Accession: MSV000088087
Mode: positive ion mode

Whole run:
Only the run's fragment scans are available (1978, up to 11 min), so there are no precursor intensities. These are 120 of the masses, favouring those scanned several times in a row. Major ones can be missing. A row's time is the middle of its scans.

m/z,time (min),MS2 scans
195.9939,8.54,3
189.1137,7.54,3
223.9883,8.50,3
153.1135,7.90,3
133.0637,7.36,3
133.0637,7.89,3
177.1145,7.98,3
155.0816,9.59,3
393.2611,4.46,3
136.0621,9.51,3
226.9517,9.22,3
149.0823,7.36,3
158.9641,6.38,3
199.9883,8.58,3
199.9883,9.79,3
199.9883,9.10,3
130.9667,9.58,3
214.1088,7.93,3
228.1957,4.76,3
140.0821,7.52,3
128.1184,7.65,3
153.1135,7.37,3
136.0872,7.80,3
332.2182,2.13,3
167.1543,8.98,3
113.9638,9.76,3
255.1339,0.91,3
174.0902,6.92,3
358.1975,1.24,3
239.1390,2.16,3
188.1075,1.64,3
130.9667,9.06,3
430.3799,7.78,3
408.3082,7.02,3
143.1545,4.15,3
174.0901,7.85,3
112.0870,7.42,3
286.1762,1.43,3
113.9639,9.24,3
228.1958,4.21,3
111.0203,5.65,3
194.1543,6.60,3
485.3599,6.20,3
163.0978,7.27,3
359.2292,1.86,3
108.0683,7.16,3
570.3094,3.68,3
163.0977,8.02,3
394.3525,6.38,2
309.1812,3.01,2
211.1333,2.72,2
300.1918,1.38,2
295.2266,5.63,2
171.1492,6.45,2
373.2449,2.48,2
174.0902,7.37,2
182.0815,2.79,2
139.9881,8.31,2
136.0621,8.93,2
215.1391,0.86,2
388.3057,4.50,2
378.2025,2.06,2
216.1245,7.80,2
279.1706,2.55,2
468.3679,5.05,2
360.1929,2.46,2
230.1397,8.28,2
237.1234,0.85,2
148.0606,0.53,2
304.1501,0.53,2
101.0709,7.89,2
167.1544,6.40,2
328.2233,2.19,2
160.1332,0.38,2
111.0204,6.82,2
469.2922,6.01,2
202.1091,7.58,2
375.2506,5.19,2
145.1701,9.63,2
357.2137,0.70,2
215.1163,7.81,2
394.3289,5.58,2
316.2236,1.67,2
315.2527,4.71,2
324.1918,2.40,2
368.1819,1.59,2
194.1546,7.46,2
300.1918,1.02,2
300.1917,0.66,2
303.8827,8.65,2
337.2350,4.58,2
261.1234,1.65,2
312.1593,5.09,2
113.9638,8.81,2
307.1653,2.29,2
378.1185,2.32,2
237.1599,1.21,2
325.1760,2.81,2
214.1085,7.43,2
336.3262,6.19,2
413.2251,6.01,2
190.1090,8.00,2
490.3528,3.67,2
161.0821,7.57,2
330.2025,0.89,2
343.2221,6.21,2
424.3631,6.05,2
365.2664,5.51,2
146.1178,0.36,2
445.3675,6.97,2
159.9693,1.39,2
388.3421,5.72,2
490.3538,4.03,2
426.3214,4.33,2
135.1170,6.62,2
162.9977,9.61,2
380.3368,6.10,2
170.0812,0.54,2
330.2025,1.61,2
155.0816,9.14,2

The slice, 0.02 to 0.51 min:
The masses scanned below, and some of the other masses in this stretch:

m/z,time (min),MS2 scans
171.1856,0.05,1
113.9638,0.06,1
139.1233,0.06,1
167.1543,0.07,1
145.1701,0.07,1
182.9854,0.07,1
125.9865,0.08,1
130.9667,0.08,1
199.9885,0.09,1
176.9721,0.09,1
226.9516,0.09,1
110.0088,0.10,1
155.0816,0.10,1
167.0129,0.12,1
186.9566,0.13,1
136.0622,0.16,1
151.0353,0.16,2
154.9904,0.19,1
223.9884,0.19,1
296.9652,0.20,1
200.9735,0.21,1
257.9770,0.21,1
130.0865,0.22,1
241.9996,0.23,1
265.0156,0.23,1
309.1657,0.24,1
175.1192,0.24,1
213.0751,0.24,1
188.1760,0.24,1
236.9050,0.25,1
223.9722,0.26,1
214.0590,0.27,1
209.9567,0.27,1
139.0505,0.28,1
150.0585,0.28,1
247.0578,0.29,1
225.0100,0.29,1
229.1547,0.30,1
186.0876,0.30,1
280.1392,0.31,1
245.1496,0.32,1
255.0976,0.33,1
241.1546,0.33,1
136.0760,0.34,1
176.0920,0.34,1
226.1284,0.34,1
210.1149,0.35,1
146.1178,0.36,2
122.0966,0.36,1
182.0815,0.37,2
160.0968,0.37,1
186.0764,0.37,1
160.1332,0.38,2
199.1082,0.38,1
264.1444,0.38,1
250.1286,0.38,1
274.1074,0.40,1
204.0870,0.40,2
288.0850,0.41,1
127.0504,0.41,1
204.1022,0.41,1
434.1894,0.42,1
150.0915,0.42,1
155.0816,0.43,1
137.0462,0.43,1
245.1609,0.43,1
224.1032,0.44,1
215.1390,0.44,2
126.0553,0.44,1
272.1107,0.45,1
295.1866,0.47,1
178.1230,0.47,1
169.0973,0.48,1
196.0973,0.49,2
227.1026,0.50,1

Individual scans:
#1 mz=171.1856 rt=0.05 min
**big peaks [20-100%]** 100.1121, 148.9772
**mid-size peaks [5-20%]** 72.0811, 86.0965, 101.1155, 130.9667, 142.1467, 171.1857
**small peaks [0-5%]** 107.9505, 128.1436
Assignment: C10H23N2+; most likely C10H22N2 as [M+H]+. No structure assigned.
Fragment ions: m/z 72.0811 C4H10N+ (C6H13N lost) | m/z 86.0965 C5H12N+ (C5H11N lost) | m/z 100.1121 C6H14N+ (C4H9N lost) | m/z 128.1436 C8H18N+ (C2H5N lost) | m/z 171.1857 precursor

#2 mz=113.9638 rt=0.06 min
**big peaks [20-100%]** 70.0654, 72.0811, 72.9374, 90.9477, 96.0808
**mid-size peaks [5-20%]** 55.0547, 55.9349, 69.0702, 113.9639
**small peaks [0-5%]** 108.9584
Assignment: Likely iron adduct ion: FeC2H4NO+. This scan alone may not settle the call.

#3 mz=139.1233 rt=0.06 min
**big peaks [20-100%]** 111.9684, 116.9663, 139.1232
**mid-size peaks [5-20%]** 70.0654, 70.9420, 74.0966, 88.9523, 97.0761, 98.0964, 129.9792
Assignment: Best ion formula, uncertain: C8H15N2+. This spectrum alone may not be enough to confirm it.

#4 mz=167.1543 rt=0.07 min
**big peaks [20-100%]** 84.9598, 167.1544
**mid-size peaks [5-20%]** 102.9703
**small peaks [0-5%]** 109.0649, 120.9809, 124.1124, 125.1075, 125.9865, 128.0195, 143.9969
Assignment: Best ion formula, uncertain: C10H19N2+. This spectrum alone may not be enough to confirm it. Some main peaks are unassigned, so the spectrum may be mixed.

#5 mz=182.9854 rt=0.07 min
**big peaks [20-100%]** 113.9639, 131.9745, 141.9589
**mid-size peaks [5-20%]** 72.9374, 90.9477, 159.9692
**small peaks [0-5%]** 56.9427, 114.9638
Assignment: Reads as inorganic or metal-containing ion.

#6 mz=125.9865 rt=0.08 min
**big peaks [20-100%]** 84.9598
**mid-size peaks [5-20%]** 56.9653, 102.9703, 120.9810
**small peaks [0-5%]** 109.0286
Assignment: Likely calcium adduct ion: CaC3H4NO2+.

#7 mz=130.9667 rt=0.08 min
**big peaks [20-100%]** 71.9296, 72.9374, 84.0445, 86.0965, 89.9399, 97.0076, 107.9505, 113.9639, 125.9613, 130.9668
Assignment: Likely iron adduct ion: FeC2H5NO2+.

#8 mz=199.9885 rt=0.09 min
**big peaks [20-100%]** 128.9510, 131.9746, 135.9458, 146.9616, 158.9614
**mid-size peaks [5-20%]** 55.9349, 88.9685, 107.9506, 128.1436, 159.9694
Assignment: Reads as inorganic or metal-containing ion.

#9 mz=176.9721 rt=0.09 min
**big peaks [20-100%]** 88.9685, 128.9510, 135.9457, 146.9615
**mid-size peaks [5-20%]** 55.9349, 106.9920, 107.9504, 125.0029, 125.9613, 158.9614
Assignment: Reads as inorganic or metal-containing ion.

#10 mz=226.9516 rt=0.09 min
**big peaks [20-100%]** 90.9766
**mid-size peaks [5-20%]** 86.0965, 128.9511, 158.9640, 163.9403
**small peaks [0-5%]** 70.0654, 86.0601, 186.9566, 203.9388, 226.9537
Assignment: Reads as salt cluster ion.

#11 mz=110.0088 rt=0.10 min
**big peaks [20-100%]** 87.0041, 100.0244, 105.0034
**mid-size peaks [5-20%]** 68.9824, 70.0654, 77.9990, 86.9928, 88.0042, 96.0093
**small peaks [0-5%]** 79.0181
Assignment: Likely magnesium adduct ion: MgC3H4NO2+.

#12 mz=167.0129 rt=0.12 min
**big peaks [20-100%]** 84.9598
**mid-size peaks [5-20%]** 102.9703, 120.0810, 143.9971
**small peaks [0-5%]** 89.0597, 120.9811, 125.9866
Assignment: Reads as inorganic or metal-containing ion.

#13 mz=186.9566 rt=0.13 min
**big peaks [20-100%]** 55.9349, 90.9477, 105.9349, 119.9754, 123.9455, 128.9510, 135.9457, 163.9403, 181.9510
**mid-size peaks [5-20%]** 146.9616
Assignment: Reads as inorganic or metal-containing ion.

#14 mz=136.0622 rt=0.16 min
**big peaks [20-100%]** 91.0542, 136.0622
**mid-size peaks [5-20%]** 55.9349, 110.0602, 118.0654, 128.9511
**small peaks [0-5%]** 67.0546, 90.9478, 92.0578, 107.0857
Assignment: Best ion formula, uncertain: C5H6N5+.

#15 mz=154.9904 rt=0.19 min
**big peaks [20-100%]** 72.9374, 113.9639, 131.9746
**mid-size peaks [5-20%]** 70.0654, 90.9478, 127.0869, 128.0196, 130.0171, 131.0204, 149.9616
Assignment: Reads as inorganic or metal-containing ion.

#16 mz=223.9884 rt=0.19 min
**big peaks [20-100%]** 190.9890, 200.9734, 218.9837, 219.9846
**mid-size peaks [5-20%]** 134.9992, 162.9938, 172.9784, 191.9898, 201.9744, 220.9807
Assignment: Reads as metal adduct ion.

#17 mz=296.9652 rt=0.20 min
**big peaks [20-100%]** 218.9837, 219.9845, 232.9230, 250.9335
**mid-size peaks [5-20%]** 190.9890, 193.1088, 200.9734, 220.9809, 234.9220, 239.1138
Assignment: Reads as inorganic or metal-containing ion.

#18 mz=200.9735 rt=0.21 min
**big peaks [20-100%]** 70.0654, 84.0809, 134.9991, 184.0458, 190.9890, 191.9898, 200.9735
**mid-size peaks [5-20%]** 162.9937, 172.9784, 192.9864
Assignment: Losses from the precursor: CO to 172.9784.

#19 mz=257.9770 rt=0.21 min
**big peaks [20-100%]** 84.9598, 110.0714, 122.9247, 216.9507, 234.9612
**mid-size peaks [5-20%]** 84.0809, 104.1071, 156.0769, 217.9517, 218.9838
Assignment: Reads as inorganic or metal-containing ion. This scan alone may not settle the call.

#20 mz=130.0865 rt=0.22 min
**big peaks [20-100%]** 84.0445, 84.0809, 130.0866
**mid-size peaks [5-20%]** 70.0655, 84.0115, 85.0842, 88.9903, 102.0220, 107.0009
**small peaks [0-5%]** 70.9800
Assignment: C6H12NO2+; most likely C6H11NO2 as [M+H]+. No structure assigned. This scan alone may not settle the call.
Candidates for C6H11NO2 [M+H]+, with the chance of each: 0.08 2-iminohexanoic acid, CCCCC(=N)C(=O)O | 0.06 2-imino-3-methylpentanoic acid, CCC(C)C(=N)C(=O)O | 0.86 not listed
Fragment ions: m/z 70.0655 C4H8N+ (C2H4O2 lost) | m/z 84.0445 C4H6NO+ (C2H6O lost) | m/z 84.0809 C5H10N+ (CH2O2 lost) | m/z 130.0866 precursor

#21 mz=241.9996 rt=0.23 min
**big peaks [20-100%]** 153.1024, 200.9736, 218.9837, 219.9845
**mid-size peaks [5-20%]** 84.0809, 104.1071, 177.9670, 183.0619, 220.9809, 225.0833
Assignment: Reads as inorganic or metal-containing ion. This scan alone may not settle the call.

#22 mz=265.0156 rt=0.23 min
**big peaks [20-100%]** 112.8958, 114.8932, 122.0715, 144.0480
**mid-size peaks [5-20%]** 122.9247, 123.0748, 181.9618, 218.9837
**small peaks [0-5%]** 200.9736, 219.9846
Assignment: Reads as inorganic or metal-containing ion. This scan alone may not settle the call.

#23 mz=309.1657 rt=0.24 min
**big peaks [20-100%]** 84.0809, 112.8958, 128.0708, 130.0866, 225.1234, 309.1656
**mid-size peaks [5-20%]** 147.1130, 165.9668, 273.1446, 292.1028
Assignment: C12H25N2O7+; most likely C12H24N2O7 as [M+H]+. No structure assigned.
Candidates for C12H24N2O7 [M+H]+, with the chance of each: 0.28 fructosyl-lysine, NC(CCCCNCC(=O)C(O)C(O)C(O)CO)C(=O)O | 0.04 NCCCCC(NCC(=O)C(O)C(O)C(O)CO)C(=O)O | 0.68 not listed
Fragment ions: m/z 84.0809 C5H10N+ | m/z 128.0708 C6H10NO2+ | m/z 130.0866 C6H12NO2+ | m/z 147.1130 C6H15N2O2+ | m/z 225.1234 C11H17N2O3+ | m/z 273.1446 C12H21N2O5+ (2 H2O lost) | m/z 309.1656 precursor

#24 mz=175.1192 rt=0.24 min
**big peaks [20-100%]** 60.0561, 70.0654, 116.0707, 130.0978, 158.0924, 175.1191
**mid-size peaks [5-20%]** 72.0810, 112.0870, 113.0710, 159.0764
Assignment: Arginine, C6H14N4O2, [M+H]+, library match (level 2). SMILES N=C(N)NCCCC(N)C(=O)O. Class: Organic acids and derivatives > Carboxylic acids and derivatives.
Fragment ions: m/z 70.0654 C4H8N+ | m/z 72.0810 C4H10N+ | m/z 112.0870 C5H10N3+ (CH5NO2 lost) | m/z 113.0710 C5H9N2O+ (CH6N2O lost) | m/z 116.0707 C5H10NO2+ from *CCCC(N)C(=O)O | m/z 130.0978 C5H12N3O+ (CH3NO lost) | m/z 158.0924 C6H12N3O2+ (NH3 lost) | m/z 175.1191 precursor

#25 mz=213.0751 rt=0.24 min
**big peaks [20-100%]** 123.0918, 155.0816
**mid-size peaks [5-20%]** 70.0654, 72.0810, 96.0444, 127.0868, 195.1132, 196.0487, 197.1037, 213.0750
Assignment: Appears at about the same time as scan 24, and together they fit one molecule, C6H14N4O2, as [M+H]+ there and [M+K]+ here. [M+K]+ of C6H14N4O2; best candidate, uncertain: Arginine, NC(N)=NCCCC(N)C(=O)O. Likely class: Carboxylic acids and derivatives. This ion alone may not settle the call.
Fragment ions: m/z 70.0654 C4H8N+ | m/z 72.0810 C4H10N+ | m/z 96.0444 C5H6NO+ | m/z 127.0868 C6H11N2O+ (H3KN2O lost) | m/z 196.0487 C6H11KN3O2+ (NH3 lost) | m/z 213.0750 precursor

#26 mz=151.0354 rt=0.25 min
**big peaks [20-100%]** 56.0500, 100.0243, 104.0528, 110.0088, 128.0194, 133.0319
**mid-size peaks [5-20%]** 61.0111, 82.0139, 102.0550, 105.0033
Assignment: Likely magnesium adduct ion: MgC5H7N2O2+. This scan alone may not settle the call.

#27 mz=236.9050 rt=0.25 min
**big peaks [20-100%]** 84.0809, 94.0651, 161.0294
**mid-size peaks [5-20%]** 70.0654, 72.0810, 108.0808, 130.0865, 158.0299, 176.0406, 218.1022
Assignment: No annotation.

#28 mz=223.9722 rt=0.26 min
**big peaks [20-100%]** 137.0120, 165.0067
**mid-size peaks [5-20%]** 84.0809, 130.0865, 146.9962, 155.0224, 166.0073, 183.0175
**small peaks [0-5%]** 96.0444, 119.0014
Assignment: No annotation.

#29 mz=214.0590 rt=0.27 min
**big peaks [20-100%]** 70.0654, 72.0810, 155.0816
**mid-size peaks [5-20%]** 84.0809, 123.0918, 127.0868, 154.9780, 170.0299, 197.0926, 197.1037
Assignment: Best ion formula, uncertain: C6H13KN3O3+. This scan alone may not settle the call.

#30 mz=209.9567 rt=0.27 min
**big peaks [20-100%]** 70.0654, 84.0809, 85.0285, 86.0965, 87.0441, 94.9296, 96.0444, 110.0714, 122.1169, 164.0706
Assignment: Unassigned.

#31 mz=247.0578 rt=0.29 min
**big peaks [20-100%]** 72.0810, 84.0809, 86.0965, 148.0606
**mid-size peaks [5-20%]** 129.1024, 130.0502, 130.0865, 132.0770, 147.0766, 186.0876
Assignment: Fragments with one fitting formula: 148.0606 C5H10NO4+, 130.0865 C6H12NO2+, 130.0502 C5H8NO3+, 86.0965 C5H12N+, 84.0809 C5H10N+, 72.0810 C4H10N+.

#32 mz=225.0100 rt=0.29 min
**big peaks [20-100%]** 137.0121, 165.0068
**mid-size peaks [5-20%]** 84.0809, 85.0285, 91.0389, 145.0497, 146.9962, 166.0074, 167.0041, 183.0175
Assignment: C7H10KN2O2S+; most likely C7H10N2O2S as [M+K]+. No structure assigned. This scan alone may not settle the call.
Candidates for C7H10N2O2S [M+K]+, with the chance of each: 0.30 Mafenide, NCc1ccc(S(N)(=O)=O)cc1 | 0.03 5-ethyl-5-methyl-2-sulfanylidene-1,3-diazinane-4,6-dione, CCC1(C)C(=O)NC(=S)NC1=O | 0.67 not listed
Fragment ions: m/z 84.0809 C5H10N+ | m/z 85.0285 C4H5O2+ | m/z 137.0121 C4H6KN2O+ (C3H4OS lost) | m/z 146.9962 C5H4KN2O+ (C2H6OS lost) | m/z 165.0068 C5H6KN2O2+ (C2H4S lost) | m/z 167.0041 C5H8KN2S+ (C2H2O2 lost)

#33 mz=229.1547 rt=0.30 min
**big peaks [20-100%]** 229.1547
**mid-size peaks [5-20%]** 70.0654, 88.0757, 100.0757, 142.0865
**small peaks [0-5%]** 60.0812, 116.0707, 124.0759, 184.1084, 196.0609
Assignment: [M]+ of C11H21N2O3; best candidate, uncertain: Tmap, CC(C(=O)N1CCCC1C(=O)[O-])[N+](C)(C)C. Likely class: Carboxylic acids and derivatives.
Candidates for C11H20N2O3 [M]+, with the chance of each: 0.66 Tmap, CC(C(=O)N1CCCC1C(=O)[O-])[N+](C)(C)C | 0.34 not listed
Fragment ions: m/z 60.0812 C3H10N+ | m/z 70.0654 C4H8N+ | m/z 88.0757 C4H10NO+ | m/z 100.0757 C5H10NO+ | m/z 116.0707 C5H10NO2+ | m/z 124.0759 C7H10NO+ | m/z 142.0865 C7H12NO2+ (C4H9NO lost) | m/z 229.1547 precursor

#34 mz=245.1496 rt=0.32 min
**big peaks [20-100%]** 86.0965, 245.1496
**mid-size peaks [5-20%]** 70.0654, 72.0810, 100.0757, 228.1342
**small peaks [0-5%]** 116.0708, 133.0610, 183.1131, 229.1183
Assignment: C11H21N2O4+; most likely C11H20N2O4 as [M+H]+. No structure assigned. Likely class: Carboxylic acids and derivatives.
Fragment ions: m/z 70.0654 C4H8N+ | m/z 72.0810 C4H10N+ | m/z 86.0965 C5H12N+ | m/z 100.0757 C5H10NO+ | m/z 116.0708 C5H10NO2+ | m/z 133.0610 C4H9N2O3+ | m/z 183.1131 C9H15N2O2+ (C2H6O2 lost) | m/z 229.1183 C10H17N2O4+ (CH4 lost) | m/z 245.1496 precursor

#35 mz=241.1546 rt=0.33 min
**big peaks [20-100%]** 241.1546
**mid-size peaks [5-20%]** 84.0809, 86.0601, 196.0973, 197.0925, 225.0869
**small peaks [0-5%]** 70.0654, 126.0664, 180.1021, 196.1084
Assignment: Best ion formula, uncertain: C12H21N2O3+.
Candidates, with the chance of each: 0.24 Ethamivan, CCN(CC)C(=O)c1ccc(O)c(OC)c1 as [M+NH4]+ | 0.07 N,N-dimethyl-prolyl-proline, C[N+]1(C)CCCC1C(=O)N1CCCC1C(=O)O as [M]+ | 0.69 not listed
Fragment ions: m/z 70.0654 C4H8N+ | m/z 84.0809 C5H10N+ | m/z 86.0601 C4H8NO+ | m/z 180.1021 C10H14NO2+ (C2H7NO lost) | m/z 196.0973 C10H14NO3+ (C2H7N lost) | m/z 197.0925 C9H13N2O3+ (C3H8 lost) | m/z 241.1546 precursor

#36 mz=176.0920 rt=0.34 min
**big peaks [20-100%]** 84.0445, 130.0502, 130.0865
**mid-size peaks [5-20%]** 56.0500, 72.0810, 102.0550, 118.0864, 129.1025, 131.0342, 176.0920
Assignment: Likely Poly(gamma-ethyl L-glutamate), CCOC(=O)CCC(N)C(=O)O (C7H13NO4, [M+H]+). Likely class: Carboxylic acids and derivatives.
Candidates for C7H13NO4 [M+H]+, with the chance of each: 0.76 Poly(gamma-ethyl L-glutamate), CCOC(=O)CCC(N)C(=O)O | 0.24 not listed
Fragment ions: m/z 56.0500 C3H6N+ | m/z 72.0810 C4H10N+ | m/z 84.0445 C4H6NO+ (C3H8O3 lost) | m/z 102.0550 C4H8NO2+ from *CCC(N)C(=O)O | m/z 118.0864 C5H12NO2+ (C2H2O2 lost) | m/z 130.0502 C5H8NO3+ (C2H6O lost) | m/z 130.0865 C6H12NO2+ (CH2O2 lost) | m/z 131.0342 C5H7O4+ (C2H7N lost) | m/z 176.0920 precursor

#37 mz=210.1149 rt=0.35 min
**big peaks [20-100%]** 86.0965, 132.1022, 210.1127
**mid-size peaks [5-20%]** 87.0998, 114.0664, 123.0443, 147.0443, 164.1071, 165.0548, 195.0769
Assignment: Fragments with one fitting formula: 132.1022 C6H14NO2+, 86.0965 C5H12N+.

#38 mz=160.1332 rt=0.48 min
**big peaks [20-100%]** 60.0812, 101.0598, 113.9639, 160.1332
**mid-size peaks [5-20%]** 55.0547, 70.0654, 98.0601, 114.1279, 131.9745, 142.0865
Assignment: Composition C8H18NO2+; not identified further.
Fragment ions: m/z 55.0547 C4H7+ | m/z 60.0812 C3H10N+ | m/z 70.0654 C4H8N+ (C4H10O2 lost) | m/z 98.0601 C5H8NO+ | m/z 101.0598 C5H9O2+ (C3H9N lost) | m/z 114.1279 C7H16N+ (CH2O2 lost) | m/z 160.1332 precursor

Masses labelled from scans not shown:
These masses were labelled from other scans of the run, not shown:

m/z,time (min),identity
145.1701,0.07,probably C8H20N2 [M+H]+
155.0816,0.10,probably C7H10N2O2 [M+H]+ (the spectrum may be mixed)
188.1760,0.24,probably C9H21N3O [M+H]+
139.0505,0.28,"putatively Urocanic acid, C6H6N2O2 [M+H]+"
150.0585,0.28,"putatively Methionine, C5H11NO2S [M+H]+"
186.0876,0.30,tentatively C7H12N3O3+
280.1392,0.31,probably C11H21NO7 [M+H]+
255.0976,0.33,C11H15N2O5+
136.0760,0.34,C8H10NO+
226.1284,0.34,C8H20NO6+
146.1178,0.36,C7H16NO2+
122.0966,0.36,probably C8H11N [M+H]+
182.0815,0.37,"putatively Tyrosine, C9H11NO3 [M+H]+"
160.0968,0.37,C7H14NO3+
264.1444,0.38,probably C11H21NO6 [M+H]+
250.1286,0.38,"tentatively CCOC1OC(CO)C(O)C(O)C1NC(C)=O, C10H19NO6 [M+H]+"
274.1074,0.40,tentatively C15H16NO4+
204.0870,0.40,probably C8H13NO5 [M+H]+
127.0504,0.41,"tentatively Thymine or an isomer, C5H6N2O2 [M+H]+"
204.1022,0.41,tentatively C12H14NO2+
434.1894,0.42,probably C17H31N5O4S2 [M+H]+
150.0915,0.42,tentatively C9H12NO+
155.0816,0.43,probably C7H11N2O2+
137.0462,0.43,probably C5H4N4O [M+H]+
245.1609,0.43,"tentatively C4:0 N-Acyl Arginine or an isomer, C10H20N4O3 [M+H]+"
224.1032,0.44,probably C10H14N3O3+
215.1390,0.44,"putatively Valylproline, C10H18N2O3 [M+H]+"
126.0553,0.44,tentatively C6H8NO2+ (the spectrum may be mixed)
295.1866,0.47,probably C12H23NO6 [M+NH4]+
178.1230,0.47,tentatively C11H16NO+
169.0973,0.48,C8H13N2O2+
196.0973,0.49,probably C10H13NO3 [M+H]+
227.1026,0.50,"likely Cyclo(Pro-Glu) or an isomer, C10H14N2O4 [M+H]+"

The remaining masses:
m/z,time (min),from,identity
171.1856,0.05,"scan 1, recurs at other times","probably C10H22N2 [M+H]+ (perhaps background, or a peak's tail)"
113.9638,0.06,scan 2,probably an iron adduct ion
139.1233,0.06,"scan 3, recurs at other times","tentatively C8H15N2+ (perhaps background, or a peak's tail)"
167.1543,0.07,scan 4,tentatively C10H19N2+ (the spectrum may be mixed)
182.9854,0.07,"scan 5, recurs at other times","probably an inorganic or metal-containing ion (perhaps background, or a peak's tail)"
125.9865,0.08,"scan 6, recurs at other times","probably a calcium adduct ion (perhaps background, or a peak's tail)"
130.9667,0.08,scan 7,probably an iron adduct ion
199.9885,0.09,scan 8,probably an inorganic or metal-containing ion
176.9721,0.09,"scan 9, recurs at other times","probably an inorganic or metal-containing ion (perhaps background, or a peak's tail)"
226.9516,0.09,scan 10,probably a salt cluster ion
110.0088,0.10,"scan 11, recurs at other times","probably a magnesium adduct ion (perhaps background, or a peak's tail)"
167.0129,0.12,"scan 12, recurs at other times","probably an inorganic or metal-containing ion (perhaps background, or a peak's tail)"
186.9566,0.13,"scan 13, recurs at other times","probably an inorganic or metal-containing ion (perhaps background, or a peak's tail)"
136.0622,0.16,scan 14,tentatively C5H6N5+
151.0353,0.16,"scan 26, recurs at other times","probably a magnesium adduct ion (perhaps background, or a peak's tail)"
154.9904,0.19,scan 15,probably an inorganic or metal-containing ion
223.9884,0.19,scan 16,probably a metal adduct ion
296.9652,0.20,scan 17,probably an inorganic or metal-containing ion
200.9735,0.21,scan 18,unlabelled
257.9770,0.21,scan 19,probably an inorganic or metal-containing ion
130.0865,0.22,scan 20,probably C6H11NO2 [M+H]+
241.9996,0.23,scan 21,probably an inorganic or metal-containing ion
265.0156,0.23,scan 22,probably an inorganic or metal-containing ion
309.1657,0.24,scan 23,probably C12H24N2O7 [M+H]+
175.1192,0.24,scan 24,"putatively Arginine, C6H14N4O2 [M+H]+"
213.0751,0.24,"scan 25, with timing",probably [M+K]+ of the molecule that gives 175.1192 (putatively Arginine)
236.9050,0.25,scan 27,unlabelled
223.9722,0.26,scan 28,unlabelled
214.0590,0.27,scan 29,tentatively C6H13KN3O3+
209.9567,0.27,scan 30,unlabelled
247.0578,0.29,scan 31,unlabelled
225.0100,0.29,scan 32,probably C7H10N2O2S [M+K]+
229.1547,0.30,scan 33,"tentatively Tmap, C11H21N2O3 [M]+"
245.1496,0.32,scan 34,probably C11H20N2O4 [M+H]+
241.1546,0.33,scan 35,tentatively C12H21N2O3+
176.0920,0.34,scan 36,"likely Poly(gamma-ethyl L-glutamate), C7H13NO4 [M+H]+"
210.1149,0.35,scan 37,unlabelled
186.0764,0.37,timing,probably [M+H-H2O]+ of the molecule that gives 204.0870 (C8H13NO5)
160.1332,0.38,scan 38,C8H18NO2+
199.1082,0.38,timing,probably [M+NH4]+ of the molecule that gives 182.0815 (putatively Tyrosine)
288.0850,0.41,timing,probably [M+K]+ of the molecule that gives 250.1286 (tentatively CCOC1OC(CO)C(O)C(O)C1NC(C)=O)
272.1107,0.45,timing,probably [M+Na]+ of the molecule that gives 250.1286 (tentatively CCOC1OC(CO)C(O)C(O)C1NC(C)=O)

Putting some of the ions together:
- At 0.24 min, 2 masses probably come from one molecule, putatively Arginine (C6H14N4O2): 175.1192 [M+H]+ and 213.0751 [M+K]+.
- At 0.37 min, 2 masses probably come from one molecule, putatively Tyrosine (C9H11NO3): 182.0815 [M+H]+ and 199.1082 [M+NH4]+.
- At 0.38 min, 3 masses probably come from one molecule, tentatively CCOC1OC(CO)C(O)C(O)C1NC(C)=O (C10H19NO6): 250.1286 [M+H]+, 272.1107 [M+Na]+ and 288.0850 [M+K]+.
- At 0.40 min, 2 masses probably come from one molecule, C8H13NO5: 204.0870 [M+H]+ and 186.0764 [M+H-H2O]+.